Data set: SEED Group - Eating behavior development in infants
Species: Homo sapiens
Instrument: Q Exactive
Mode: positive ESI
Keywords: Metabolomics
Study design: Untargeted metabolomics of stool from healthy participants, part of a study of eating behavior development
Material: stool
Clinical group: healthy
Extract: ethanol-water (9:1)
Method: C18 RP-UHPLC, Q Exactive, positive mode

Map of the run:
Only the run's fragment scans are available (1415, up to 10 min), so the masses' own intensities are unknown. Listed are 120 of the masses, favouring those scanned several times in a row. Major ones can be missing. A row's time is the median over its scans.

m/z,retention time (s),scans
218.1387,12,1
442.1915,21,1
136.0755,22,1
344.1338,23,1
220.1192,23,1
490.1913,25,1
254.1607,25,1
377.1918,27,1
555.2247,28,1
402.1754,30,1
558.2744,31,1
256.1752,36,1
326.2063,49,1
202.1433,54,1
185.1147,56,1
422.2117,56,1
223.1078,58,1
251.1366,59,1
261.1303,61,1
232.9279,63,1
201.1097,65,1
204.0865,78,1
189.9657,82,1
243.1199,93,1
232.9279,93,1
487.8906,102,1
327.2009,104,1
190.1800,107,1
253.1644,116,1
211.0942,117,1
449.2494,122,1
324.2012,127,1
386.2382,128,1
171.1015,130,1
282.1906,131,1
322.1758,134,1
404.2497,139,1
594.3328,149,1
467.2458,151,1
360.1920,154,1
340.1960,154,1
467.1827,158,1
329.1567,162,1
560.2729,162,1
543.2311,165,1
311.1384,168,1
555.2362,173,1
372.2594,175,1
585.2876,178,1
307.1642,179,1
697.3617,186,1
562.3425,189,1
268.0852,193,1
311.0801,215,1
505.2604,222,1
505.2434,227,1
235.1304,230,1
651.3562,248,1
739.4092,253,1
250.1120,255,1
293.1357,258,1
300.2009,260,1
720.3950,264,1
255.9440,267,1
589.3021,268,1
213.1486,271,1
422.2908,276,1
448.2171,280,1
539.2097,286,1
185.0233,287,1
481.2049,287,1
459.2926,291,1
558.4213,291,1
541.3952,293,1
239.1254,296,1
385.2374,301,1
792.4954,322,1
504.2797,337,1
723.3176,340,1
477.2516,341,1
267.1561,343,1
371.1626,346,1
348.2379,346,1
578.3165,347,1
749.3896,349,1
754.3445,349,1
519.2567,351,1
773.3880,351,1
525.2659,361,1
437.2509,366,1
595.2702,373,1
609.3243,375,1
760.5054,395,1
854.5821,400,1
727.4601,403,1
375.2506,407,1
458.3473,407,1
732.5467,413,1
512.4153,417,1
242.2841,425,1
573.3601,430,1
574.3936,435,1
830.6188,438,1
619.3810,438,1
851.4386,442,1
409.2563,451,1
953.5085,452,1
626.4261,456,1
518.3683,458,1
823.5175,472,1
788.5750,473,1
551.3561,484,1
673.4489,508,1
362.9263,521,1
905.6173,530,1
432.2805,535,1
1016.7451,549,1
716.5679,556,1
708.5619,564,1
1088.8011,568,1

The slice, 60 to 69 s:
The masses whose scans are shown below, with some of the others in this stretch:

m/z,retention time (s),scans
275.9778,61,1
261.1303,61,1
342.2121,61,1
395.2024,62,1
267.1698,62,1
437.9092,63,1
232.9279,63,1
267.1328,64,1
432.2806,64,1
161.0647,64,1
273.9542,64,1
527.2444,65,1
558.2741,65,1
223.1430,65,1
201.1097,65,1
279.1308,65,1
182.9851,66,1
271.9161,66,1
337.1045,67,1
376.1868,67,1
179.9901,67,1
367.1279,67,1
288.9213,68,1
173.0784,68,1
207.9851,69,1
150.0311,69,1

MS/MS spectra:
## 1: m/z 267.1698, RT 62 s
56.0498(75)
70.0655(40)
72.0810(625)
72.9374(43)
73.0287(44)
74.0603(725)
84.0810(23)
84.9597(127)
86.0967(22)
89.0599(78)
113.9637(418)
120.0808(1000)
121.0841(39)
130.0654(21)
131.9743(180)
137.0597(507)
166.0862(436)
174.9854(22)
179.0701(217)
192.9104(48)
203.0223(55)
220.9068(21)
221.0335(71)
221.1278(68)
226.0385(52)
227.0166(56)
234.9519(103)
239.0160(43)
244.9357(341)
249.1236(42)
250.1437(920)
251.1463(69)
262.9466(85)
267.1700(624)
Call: Likely formula C14H22N2O3 ([M+H]+, ion C14H23N2O3+).
Peaks:
- m/z 56.0498 C3H6N+
- m/z 72.0810 C4H10N+ loss of C10H13NO3
- m/z 73.0287 C3H5O2+ loss of C11H18N2O
- m/z 74.0603 C3H8NO+ loss of C11H15NO2
- m/z 120.0808 C8H10N+ loss of C6H13NO3
- m/z 137.0597 C8H9O2+ loss of C6H14N2O
- m/z 166.0862 C9H12NO2+ loss of C5H11NO
- m/z 179.0701 C10H11O3+ loss of C4H12N2
- m/z 221.1278 C12H17N2O2+ loss of C2H6O
- m/z 250.1437 C14H20NO3+ loss of NH3
- m/z 267.1700 C14H23N2O3+ (precursor)
Candidates for C14H22N2O3 [M+H]+, with the chance of each:
- COc1cc(CCC(=O)NCCCCN)ccc1O: 0.51
- COc1ccc(CCC(=O)NCCCCN)cc1O (in silico): 0.04
- other: 0.45

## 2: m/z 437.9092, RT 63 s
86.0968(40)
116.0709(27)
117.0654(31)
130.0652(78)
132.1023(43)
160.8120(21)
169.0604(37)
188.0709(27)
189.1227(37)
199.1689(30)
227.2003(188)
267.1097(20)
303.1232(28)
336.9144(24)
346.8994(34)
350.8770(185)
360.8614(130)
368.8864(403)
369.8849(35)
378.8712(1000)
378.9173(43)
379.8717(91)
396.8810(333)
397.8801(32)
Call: Reads as inorganic or metal-containing ion.

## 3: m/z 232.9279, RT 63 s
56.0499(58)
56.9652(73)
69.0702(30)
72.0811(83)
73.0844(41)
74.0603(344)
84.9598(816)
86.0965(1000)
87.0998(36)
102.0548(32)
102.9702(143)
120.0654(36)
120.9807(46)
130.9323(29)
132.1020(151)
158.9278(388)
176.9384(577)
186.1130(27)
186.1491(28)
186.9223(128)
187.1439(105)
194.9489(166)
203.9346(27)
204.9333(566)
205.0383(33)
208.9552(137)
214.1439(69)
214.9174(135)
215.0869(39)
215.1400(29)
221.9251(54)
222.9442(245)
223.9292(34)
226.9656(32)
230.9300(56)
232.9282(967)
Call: Reads as inorganic or metal-containing ion.

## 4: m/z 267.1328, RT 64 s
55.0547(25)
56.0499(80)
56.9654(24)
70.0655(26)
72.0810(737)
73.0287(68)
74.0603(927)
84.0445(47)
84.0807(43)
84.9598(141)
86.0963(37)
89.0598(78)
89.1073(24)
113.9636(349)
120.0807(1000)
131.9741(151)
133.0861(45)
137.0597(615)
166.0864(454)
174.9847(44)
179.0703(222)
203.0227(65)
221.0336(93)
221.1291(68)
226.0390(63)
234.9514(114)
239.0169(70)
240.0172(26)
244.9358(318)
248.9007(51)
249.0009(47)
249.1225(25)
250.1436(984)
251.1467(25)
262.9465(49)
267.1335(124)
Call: Likely H-Thr-Phe-OH, CC(O)C(N)C(=O)NC(Cc1ccccc1)C(=O)O or a close isomer (C13H18N2O4, [M+H]+). Class: Carboxylic acids and derivatives.
Peaks:
- m/z 56.0499 C3H6N+
- m/z 72.0810 C4H10N+ loss of C9H9NO4
- m/z 73.0287 C3H5O2+ loss of C10H14N2O2
- m/z 74.0603 C3H8NO+ loss of C10H11NO3
- m/z 84.0445 C4H6NO+ loss of C9H13NO3
- m/z 84.0807 C5H10N+ loss of C8H9NO4
- m/z 89.0598 C4H9O2+ loss of C9H10N2O2
- m/z 120.0807 C8H10N+ loss of C5H9NO4
- m/z 137.0597 C8H9O2+ loss of C5H10N2O2
- m/z 166.0864 C9H12NO2+ loss of C4H7NO2
- m/z 179.0703 C10H11O3+ loss of C3H8N2O
- m/z 221.1291 C12H17N2O2+ loss of CH2O2
- m/z 267.1335 C13H19N2O4+ (precursor)

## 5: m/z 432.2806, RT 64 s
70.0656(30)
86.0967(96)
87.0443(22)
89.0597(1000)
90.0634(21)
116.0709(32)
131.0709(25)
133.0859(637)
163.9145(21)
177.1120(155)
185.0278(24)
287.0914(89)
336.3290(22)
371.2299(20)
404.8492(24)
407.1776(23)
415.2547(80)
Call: Likely Nonaethylene glycol, OCCOCCOCCOCCOCCOCCOCCOCCOCCO (C18H38O10, [M+NH4]+). Class: Organooxygen compounds.
Peaks:
- m/z 89.0597 C4H9O2+ (piece *CCOCCO)
- m/z 177.1120 C8H17O4+ (piece *CCOCCOCCOCCO)
- m/z 415.2547 C18H39O10+ loss of NH3
Candidates for C18H38O10 [M+NH4]+, with the chance of each:
- Nonaethylene glycol, OCCOCCOCCOCCOCCOCCOCCOCCOCCO: 0.86
- other: 0.14

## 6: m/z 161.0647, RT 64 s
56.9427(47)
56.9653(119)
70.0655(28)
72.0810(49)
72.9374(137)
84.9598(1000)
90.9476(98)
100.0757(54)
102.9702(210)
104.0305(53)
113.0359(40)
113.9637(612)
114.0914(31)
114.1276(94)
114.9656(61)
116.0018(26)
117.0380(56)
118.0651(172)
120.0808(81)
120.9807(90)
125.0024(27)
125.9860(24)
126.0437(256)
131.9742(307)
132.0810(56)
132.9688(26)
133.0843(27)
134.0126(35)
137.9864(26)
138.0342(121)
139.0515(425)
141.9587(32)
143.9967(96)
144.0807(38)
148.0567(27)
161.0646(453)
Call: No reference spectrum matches. No confident formula.

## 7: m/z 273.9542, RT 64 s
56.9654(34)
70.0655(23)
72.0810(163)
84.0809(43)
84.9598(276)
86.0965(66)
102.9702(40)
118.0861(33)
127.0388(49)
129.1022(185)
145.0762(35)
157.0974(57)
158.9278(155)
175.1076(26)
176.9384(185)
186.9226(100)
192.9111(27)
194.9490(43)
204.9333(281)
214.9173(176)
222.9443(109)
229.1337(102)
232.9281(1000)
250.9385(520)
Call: Reads as inorganic or metal-containing ion.

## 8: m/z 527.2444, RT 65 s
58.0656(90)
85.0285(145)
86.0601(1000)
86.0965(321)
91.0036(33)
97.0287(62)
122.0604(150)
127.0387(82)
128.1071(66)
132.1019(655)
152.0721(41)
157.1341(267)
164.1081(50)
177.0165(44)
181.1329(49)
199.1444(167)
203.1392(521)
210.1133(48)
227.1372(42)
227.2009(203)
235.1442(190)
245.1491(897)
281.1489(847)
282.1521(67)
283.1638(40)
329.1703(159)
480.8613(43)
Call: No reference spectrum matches. Candidate ion formulas, none certain: C21H39N2O13+, score 0.58. Under C21H39N2O13+: fragments: 329.1703 C15H25N2O6+, 281.1489 C14H21N2O4+, 245.1491 C11H21N2O4+, 235.1442 C13H19N2O2+, 227.2009 C14H27O2+, 210.1133 C11H16NO3+, 203.1392 C9H19N2O3+, 199.1444 C10H19N2O2+, 181.1329 C10H17N2O+, 157.1341 C8H17N2O+, 132.1019 C6H14NO2+, 128.1071 C7H14NO+, 127.0387 C6H7O3+, 122.0604 C7H8NO+, 97.0287 C5H5O2+, 86.0965 C5H12N+, 86.0601 C4H8NO+, 85.0285 C4H5O2+, 58.0656 C3H8N+. Precursor loses C12H20O10 to 203.1392.

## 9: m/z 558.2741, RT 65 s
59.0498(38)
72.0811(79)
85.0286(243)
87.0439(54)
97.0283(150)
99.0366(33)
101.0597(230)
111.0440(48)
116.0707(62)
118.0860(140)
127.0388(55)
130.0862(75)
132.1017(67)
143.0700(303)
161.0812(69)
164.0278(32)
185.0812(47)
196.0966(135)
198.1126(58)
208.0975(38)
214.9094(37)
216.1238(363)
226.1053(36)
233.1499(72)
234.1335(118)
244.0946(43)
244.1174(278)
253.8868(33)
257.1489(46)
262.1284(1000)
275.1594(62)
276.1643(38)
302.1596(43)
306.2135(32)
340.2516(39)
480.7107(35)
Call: Likely formula C23H43NO14 ([M+H]+, ion C23H44NO14+).
Peaks:
- m/z 72.0811 C4H10N+
- m/z 85.0286 C4H5O2+
- m/z 87.0439 C4H7O2+
- m/z 97.0283 C5H5O2+
- m/z 101.0597 C5H9O2+
- m/z 111.0440 C6H7O2+
- m/z 116.0707 C5H10NO2+
- m/z 118.0860 C5H12NO2+
- m/z 127.0388 C6H7O3+
- m/z 130.0862 C6H12NO2+
- m/z 132.1017 C6H14NO2+
- m/z 143.0700 C7H11O3+
- m/z 161.0812 C7H13O4+
- m/z 185.0812 C9H13O4+
- m/z 196.0966 C10H14NO3+
- m/z 198.1126 C10H16NO3+
- m/z 216.1238 C10H18NO4+
- m/z 234.1335 C10H20NO5+
- m/z 244.1174 C11H18NO5+
- m/z 262.1284 C11H20NO6+
- m/z 302.1596 C14H24NO6+

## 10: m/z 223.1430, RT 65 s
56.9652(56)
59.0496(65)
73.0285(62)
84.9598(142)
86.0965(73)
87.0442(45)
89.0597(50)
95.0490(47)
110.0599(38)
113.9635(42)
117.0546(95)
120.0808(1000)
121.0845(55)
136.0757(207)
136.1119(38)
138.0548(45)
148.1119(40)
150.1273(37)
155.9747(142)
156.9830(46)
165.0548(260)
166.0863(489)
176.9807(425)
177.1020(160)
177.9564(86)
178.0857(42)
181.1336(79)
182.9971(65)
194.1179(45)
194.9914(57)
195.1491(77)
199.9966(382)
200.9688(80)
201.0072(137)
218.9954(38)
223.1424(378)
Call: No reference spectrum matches. No confident formula. Precursor loses C2H6O to 177.1020. Small ions: 166.0863 C9H12NO2+, 136.0757 C8H10NO+, 120.0808 C8H10N+, 89.0597 C4H9O2+, 86.0965 C5H12N+, 73.0285 C3H5O2+, 59.0496 C3H7O+.

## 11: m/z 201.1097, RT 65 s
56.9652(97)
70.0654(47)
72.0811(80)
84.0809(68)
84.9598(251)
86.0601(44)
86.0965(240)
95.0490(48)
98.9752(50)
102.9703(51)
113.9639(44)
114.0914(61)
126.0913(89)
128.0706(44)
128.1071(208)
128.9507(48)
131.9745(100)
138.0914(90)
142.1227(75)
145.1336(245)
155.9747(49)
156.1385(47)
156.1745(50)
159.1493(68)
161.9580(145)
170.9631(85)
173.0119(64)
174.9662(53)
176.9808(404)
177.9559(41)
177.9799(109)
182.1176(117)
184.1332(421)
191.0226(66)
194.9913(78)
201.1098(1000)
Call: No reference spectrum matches. No confident formula. Small ions: 128.1071 C7H14NO+, 128.0706 C6H10NO2+, 126.0913 C7H12NO+, 84.0809 C5H10N+, 72.0811 C4H10N+, 70.0654 C4H8N+.

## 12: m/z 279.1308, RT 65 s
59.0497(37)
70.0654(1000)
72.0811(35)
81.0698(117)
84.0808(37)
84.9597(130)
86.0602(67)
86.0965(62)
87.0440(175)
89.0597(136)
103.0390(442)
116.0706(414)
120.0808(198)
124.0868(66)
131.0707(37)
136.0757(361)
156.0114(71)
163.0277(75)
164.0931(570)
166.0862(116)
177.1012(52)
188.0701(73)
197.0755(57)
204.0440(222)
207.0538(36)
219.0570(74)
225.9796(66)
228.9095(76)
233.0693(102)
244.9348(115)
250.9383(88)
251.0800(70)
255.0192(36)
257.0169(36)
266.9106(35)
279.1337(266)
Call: Ion formula probably C12H20N2NaO4+. Another ion of the same compound would help confirm this.
Peaks:
- m/z 70.0654 C4H8N+
- m/z 81.0698 C6H9+ loss of C6H11N2NaO4
- m/z 86.0602 C4H8NO+ loss of C8H12NNaO3
- m/z 86.0965 C5H12N+ loss of C7H8NNaO4
- m/z 87.0440 C4H7O2+ loss of C8H13N2NaO2
- m/z 89.0597 C4H9O2+ loss of C8H11N2NaO2
- m/z 103.0390 C4H7O3+ loss of C8H13N2NaO
- m/z 116.0706 C5H10NO2+ loss of C7H10NNaO2
- m/z 120.0808 C8H10N+ loss of C4H10NNaO4
- m/z 136.0757 C8H10NO+ loss of C4H10NNaO3
- m/z 166.0862 C9H12NO2+ loss of C3H8NNaO2
- m/z 177.1012 C10H13N2O+
- m/z 188.0701 C11H10NO2+
- m/z 279.1337 C12H20N2NaO4+ (precursor)

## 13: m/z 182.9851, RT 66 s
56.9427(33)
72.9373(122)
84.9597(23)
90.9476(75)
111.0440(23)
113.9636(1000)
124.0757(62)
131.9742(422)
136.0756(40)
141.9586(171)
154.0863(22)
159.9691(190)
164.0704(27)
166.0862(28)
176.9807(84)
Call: Reads as inorganic or metal-containing ion.

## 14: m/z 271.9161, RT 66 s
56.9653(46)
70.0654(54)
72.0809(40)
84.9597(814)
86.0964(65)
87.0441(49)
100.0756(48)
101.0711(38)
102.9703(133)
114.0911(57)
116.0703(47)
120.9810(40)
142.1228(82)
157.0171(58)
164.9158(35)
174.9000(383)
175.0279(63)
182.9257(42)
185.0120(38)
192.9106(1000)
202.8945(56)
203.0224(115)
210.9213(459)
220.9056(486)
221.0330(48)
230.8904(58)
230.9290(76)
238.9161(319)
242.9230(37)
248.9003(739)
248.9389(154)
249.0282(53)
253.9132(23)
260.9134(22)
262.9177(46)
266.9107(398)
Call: Reads as inorganic or metal-containing ion.

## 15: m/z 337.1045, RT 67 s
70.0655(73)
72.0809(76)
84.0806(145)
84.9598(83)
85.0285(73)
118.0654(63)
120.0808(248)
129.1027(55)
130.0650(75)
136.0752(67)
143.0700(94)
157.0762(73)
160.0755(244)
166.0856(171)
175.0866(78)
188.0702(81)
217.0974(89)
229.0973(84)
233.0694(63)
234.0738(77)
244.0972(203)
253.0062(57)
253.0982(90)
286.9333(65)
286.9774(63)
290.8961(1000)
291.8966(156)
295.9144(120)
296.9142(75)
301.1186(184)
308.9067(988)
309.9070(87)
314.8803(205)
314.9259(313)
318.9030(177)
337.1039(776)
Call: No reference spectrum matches. No confident formula. Small ions: 157.0762 C10H9N2+, 143.0700 C7H11O3+, 136.0752 C8H10NO+, 130.0650 C9H8N+, 129.1027 C6H13N2O+, 120.0808 C8H10N+, 118.0654 C8H8N+, 85.0285 C4H5O2+, 84.0806 C5H10N+, 72.0809 C4H10N+, 70.0655 C4H8N+.

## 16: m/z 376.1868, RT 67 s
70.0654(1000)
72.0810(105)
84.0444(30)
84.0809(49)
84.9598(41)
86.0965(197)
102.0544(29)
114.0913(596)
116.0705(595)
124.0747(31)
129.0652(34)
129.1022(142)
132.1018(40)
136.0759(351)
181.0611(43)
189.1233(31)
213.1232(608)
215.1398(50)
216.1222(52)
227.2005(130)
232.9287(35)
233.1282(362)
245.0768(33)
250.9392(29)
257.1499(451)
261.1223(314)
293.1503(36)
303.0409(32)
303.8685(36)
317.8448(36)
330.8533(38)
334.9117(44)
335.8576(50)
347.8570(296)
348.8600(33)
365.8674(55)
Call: Likely formula C19H25N3O5 ([M+H]+, ion C19H26N3O5+).
Peaks:
- m/z 70.0654 C4H8N+
- m/z 72.0810 C4H10N+
- m/z 84.0809 C5H10N+
- m/z 86.0965 C5H12N+
- m/z 114.0913 C6H12NO+
- m/z 116.0705 C5H10NO2+
- m/z 129.1022 C6H13N2O+
- m/z 136.0759 C8H10NO+
- m/z 181.0611 C8H9N2O3+ loss of C11H17NO2
- m/z 213.1232 C10H17N2O3+ loss of C9H9NO2
- m/z 215.1398 C10H19N2O3+ loss of C9H7NO2
- m/z 216.1222 C10H18NO4+ loss of C9H8N2O
- m/z 233.1282 C13H17N2O2+ loss of C6H9NO3
- m/z 257.1499 C12H21N2O4+ loss of C7H5NO
Candidates for C19H25N3O5 [M+H]+, with the chance of each:
- Tyr-Pro-Pro, NC(Cc1ccc(O)cc1)C(=O)N1CCCC1C(=O)N1CCCC1C(=O)O: 0.20
- Pro-Tyr-Pro, O=C(NC(Cc1ccc(O)cc1)C(=O)N1CCCC1C(=O)O)C1CCCN1: 0.08
- NC(Cc1cccc(O)c1)C(=O)N1CCCC1C(=O)N1CCCC1C(=O)O (in silico): 0.03
- other: 0.69

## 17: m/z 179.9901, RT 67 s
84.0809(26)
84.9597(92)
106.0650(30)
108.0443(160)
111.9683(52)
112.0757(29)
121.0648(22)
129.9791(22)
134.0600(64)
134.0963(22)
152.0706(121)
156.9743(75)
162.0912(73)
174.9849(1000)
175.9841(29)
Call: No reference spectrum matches. No confident formula.

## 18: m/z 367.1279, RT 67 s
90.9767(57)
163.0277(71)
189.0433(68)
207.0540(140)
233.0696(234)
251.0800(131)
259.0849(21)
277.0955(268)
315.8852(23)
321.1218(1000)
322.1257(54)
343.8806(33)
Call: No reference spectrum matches. Candidate ion formulas, none certain: C12H23N4O7S+, score 0.31; C16H25NaO6P+, score 0.14. Precursor loses CH2O2 to 321.1218.

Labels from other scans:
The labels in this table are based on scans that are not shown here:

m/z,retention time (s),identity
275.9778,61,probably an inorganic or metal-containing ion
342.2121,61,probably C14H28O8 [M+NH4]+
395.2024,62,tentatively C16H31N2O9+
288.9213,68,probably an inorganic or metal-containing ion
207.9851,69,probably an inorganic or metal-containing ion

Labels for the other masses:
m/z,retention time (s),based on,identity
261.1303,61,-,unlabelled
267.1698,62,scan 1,probably C14H22N2O3 [M+H]+
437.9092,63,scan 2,probably an inorganic or metal-containing ion
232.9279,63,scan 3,probably an inorganic or metal-containing ion
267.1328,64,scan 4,"likely H-Thr-Phe-OH or an isomer, C13H18N2O4 [M+H]+"
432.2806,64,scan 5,"likely Nonaethylene glycol, C18H38O10 [M+NH4]+, usually a lab contaminant"
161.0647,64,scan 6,unlabelled
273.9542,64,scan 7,probably an inorganic or metal-containing ion
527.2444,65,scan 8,unlabelled
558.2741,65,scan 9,probably C23H43NO14 [M+H]+
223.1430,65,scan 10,unlabelled
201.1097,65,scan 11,unlabelled
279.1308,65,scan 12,tentatively C12H20N2NaO4+
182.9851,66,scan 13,probably an inorganic or metal-containing ion
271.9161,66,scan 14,probably an inorganic or metal-containing ion
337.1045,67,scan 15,unlabelled
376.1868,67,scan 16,probably C19H25N3O5 [M+H]+
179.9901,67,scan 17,unlabelled
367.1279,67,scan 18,unlabelled
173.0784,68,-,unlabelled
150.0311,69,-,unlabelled